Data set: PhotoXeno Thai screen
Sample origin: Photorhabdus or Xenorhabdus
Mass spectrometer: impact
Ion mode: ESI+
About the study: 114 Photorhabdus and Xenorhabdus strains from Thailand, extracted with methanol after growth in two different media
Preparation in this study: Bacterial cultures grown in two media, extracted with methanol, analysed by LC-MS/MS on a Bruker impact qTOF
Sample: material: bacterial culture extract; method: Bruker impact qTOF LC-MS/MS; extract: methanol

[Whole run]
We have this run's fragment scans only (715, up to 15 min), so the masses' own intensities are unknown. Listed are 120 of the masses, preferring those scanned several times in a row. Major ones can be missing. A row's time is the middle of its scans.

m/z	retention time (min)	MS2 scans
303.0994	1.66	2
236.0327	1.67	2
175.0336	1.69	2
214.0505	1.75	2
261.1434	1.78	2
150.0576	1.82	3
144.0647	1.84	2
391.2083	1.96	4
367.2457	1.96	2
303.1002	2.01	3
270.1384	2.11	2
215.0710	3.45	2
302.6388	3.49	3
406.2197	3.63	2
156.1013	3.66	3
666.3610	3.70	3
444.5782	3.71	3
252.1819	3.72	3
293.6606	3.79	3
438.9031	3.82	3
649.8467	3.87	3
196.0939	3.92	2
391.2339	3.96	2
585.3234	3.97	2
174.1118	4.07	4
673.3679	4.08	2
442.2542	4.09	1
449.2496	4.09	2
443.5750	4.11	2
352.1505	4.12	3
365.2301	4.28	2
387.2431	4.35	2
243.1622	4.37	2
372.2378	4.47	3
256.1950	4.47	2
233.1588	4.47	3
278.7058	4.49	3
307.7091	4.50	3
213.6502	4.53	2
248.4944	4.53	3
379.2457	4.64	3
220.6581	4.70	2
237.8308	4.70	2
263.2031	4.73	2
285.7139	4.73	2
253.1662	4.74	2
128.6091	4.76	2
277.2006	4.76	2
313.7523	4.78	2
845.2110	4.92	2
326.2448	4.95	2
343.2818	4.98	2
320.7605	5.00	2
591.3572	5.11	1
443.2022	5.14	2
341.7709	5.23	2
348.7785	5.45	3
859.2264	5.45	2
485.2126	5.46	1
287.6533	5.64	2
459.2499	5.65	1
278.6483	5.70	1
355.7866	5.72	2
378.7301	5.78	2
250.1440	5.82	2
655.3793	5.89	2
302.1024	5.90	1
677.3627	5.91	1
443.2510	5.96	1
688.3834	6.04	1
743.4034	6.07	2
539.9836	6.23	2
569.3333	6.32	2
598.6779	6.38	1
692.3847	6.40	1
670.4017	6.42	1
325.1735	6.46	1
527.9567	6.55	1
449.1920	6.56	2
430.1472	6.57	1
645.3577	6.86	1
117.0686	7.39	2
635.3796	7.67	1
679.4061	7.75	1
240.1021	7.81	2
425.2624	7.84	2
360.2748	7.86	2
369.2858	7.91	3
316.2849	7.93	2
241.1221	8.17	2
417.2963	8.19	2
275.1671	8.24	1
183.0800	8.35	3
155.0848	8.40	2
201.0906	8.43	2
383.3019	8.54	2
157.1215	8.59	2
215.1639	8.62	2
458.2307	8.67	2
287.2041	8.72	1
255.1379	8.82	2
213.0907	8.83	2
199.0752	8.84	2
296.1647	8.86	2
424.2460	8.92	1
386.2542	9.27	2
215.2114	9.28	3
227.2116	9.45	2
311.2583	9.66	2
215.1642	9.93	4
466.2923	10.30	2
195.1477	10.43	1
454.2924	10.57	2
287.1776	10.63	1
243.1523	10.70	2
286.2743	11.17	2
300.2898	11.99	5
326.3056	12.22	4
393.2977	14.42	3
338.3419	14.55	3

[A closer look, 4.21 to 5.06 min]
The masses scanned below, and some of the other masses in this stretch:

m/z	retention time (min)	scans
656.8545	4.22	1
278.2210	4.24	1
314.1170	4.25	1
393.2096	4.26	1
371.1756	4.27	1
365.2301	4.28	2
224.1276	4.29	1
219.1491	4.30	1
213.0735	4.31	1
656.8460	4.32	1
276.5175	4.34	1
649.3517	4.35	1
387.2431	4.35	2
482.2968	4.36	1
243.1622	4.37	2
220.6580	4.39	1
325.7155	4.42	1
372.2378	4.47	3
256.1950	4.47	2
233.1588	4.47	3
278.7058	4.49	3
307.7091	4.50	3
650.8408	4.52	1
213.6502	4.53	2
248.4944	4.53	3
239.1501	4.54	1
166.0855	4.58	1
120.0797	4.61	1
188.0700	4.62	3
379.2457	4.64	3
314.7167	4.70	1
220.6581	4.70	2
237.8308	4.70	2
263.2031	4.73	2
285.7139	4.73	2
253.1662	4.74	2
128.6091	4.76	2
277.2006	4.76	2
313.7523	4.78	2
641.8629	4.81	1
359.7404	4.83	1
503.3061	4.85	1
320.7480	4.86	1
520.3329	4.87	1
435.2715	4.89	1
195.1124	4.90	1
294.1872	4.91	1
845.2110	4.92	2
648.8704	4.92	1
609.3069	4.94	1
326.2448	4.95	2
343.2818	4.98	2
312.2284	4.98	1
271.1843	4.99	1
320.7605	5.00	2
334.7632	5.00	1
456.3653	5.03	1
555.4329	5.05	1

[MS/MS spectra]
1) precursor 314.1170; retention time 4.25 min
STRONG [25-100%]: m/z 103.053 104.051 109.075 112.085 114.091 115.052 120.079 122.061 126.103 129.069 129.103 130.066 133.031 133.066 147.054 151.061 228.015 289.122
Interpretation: Unknown.

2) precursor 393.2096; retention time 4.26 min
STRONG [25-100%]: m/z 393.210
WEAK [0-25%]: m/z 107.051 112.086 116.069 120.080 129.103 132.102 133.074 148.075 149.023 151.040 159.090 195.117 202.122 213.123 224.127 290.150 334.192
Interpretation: Small ions: 129.103 C6H13N2O+, 116.069 C5H10NO2+.

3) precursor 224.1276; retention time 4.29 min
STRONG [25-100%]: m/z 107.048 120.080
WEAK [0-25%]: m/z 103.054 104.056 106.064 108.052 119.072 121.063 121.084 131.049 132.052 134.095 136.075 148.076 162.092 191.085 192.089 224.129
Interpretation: Best ion formula, uncertain: C12H18NO3+.
Peak assignments:
- 224.129: C12H18NO3+ (precursor)
- 162.092: C10H12NO+
- 148.076: C9H10NO+
- 121.063: C8H9O+
- 120.080: C8H10N+
- 107.048: C7H7O+
- 106.064: C7H8N+
- 103.054: C8H7+

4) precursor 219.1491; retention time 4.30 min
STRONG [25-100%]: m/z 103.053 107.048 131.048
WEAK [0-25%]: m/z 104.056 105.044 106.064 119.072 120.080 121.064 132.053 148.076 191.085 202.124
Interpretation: Ion C13H19N2O+, likely [M+H]+ of C13H18N2O; structure open.
Peak assignments:
- 148.076: C9H10NO+
- 131.048: C9H7O+
- 120.080: C8H10N+
- 107.048: C7H7O+
- 106.064: C7H8N+
- 103.053: C8H7+

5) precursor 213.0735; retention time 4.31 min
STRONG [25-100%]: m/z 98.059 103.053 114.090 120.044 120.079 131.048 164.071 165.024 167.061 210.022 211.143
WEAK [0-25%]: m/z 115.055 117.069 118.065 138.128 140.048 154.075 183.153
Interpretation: No confident match or formula.

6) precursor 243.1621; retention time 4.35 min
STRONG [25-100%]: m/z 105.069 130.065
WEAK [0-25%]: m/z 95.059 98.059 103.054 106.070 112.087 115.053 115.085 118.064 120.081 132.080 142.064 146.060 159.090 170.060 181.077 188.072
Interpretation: Not annotated.

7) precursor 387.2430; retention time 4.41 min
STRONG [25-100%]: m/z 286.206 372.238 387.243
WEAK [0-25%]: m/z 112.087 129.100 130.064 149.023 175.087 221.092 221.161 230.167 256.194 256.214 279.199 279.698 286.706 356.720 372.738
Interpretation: Unknown.

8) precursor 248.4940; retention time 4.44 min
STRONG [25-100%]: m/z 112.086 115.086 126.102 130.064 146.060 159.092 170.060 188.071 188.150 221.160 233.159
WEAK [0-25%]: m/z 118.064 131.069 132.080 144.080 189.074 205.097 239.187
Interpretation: Unassigned.

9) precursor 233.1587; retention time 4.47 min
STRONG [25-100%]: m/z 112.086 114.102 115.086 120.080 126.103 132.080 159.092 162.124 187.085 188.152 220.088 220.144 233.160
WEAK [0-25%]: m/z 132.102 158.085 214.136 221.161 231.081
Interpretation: Small ions: 115.086 C5H11N2O+.

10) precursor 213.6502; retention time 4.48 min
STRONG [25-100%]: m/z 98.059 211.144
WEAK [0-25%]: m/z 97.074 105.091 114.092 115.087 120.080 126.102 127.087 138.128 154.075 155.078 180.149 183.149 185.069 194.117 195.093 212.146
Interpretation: Unknown.

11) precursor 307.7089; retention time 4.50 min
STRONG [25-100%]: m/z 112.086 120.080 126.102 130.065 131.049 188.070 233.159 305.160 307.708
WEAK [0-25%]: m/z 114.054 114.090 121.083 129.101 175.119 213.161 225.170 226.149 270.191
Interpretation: No annotation.

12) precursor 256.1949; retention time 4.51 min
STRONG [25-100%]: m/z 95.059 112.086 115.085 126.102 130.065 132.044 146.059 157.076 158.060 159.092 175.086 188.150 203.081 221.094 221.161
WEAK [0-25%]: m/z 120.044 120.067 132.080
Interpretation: No confident match or formula.

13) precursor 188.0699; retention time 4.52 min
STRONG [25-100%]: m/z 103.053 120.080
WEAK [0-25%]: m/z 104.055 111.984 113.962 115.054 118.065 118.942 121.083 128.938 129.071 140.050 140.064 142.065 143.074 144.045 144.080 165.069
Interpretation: Best ion formula, uncertain: C11H10NO2+.
Peak assignments:
- 144.080: C10H10N+
- 144.045: C9H6NO+
- 142.065: C10H8N+
- 140.050: C10H6N+
- 129.071: C10H9+
- 118.065: C8H8N+
- 115.054: C9H7+
- 103.053: C8H7+

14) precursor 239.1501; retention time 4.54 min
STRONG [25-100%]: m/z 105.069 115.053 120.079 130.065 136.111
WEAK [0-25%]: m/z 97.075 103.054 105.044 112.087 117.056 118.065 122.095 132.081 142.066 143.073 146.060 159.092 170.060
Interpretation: Ranked ion formulas (unconfirmed): C16H19N2+, score 0.16.

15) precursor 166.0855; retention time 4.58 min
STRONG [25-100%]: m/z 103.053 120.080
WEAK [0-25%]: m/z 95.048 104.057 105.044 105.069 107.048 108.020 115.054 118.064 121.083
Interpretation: Likely Phenylalanine, NC(Cc1ccccc1)C(=O)O (C9H11NO2, [M+H]+). Class: Carboxylic acids and derivatives.
Peak assignments:
- 120.080: C8H10N+ phenylalanine immonium
- 105.069: C8H9+
- 103.053: C8H7+
- 95.048: C6H7O+
Candidates for C9H11NO2 [M+H]+, with the chance of each:
- Phenylalanine, NC(Cc1ccccc1)C(=O)O (75%)
- not listed (25%)

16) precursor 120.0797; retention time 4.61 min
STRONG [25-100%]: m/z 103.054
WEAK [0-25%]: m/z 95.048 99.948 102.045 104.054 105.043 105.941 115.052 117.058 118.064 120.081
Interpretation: Composition C8H10N+; not identified further. Possibly formed in the source.
Peak assignments:
- 120.081: C8H10N+ (precursor)
- 103.054: C8H7+

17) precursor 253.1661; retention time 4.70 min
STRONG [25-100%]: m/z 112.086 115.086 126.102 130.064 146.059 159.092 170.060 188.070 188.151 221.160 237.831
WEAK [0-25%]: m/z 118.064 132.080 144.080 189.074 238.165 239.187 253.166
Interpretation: Small ions: 115.086 C5H11N2O+.

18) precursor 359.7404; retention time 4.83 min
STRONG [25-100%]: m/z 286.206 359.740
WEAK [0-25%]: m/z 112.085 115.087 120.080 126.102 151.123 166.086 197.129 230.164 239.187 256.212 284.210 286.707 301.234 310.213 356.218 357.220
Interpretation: Small ions: 151.123 C9H15N2+, 115.087 C5H11N2O+.

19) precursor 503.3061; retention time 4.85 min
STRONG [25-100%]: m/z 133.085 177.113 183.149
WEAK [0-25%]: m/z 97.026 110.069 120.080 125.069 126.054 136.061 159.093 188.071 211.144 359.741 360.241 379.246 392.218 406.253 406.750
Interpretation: No annotation.

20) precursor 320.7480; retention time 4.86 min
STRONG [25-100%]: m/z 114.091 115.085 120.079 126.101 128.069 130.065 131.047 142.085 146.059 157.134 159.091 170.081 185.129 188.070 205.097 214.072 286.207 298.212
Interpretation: Small ions: 115.085 C5H11N2O+.

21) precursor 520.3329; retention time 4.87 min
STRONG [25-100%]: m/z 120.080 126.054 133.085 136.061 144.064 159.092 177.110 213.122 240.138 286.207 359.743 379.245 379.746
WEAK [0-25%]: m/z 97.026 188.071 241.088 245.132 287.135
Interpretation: Best ion formula, uncertain: C22H50NO12+. A better scan would help confirm this.
Peak assignments:
- 287.135: C10H23O9+
- 245.132: C19H17+
- 241.088: C8H17O8+
- 240.138: C16H18NO+
- 188.071: C11H10NO2+
- 177.110: C8H17O4+
- 133.085: C6H13O3+
- 97.026: C5H5O2+

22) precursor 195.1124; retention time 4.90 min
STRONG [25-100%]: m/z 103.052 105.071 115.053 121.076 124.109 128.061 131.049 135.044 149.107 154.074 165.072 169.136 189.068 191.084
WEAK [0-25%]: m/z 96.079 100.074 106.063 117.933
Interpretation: Best ion formula, uncertain: C10H15N2O2+. A better scan would help confirm this.

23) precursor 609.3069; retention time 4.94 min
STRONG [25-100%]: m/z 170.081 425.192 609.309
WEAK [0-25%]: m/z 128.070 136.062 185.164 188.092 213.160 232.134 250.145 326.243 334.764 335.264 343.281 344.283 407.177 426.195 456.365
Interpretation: Best ion formula, uncertain: C26H50NaO14+. This ion alone may not settle the call.

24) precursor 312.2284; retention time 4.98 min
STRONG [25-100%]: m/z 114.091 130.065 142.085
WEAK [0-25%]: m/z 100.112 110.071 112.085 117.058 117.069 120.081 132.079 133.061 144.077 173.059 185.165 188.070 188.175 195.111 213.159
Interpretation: Small ions: 100.112 C6H14N+.

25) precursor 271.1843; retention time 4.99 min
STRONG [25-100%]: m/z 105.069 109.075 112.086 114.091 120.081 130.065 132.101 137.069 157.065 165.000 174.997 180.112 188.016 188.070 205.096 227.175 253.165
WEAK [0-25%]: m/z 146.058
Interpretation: Not annotated.

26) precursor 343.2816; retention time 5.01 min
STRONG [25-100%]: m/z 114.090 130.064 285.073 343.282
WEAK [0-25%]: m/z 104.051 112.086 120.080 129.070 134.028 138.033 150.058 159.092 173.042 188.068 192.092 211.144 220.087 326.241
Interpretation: Best ion formula, uncertain: C16H35N6O2+. A better scan would help confirm this.
Peak assignments:
- 343.282: C16H35N6O2+ (precursor)
- 211.144: C11H19N2O2+
- 188.068: C11H10NO2+
- 159.092: C10H11N2+
- 130.064: C9H8N+
- 129.070: C10H9+
- 120.080: C8H10N+
- 114.090: C6H12NO+
- 112.086: C5H10N3+
- 104.051: C7H6N+

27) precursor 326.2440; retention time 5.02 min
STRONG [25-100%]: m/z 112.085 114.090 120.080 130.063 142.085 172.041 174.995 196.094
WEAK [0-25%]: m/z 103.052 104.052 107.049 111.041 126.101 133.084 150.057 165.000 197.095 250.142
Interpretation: Not annotated.

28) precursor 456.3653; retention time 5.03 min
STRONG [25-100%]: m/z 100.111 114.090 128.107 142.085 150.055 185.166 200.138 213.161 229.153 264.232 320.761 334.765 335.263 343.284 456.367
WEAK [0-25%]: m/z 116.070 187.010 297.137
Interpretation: Small ions: 116.070 C5H10NO2+, 100.111 C6H14N+.

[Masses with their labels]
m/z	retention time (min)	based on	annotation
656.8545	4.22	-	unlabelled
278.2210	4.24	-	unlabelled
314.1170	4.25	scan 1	unlabelled
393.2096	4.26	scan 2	unlabelled
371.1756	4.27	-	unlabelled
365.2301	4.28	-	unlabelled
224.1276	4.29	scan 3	tentatively C12H18NO3+
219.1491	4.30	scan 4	probably C13H18N2O [M+H]+
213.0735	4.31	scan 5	unlabelled
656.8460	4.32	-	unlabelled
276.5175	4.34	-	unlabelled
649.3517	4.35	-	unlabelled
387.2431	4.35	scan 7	unlabelled
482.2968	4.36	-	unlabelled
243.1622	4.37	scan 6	unlabelled
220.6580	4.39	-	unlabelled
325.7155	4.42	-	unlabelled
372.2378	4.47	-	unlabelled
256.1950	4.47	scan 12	unlabelled
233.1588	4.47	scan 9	unlabelled
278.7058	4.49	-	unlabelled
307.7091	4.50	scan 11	unlabelled
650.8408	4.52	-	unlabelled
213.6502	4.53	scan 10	unlabelled
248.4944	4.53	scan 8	unlabelled
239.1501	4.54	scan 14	unlabelled
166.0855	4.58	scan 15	likely Phenylalanine, C9H11NO2 [M+H]+
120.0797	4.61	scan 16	C8H10N+
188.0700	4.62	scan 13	tentatively C11H10NO2+
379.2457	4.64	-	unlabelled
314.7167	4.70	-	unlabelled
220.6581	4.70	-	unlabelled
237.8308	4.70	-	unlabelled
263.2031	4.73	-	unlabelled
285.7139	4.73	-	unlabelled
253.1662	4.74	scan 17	unlabelled
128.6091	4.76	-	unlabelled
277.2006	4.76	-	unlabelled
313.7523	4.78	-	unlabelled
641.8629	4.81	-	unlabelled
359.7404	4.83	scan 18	unlabelled
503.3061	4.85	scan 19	unlabelled
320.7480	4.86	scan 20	unlabelled
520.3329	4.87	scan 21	tentatively C22H50NO12+
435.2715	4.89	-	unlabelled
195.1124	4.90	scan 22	tentatively C10H15N2O2+
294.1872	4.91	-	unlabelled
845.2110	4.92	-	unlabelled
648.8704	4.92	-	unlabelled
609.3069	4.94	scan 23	tentatively C26H50NaO14+
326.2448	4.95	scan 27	unlabelled
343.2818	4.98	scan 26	tentatively C16H35N6O2+
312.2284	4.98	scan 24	unlabelled
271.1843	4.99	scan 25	unlabelled
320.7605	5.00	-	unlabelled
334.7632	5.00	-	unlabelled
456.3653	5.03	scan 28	unlabelled
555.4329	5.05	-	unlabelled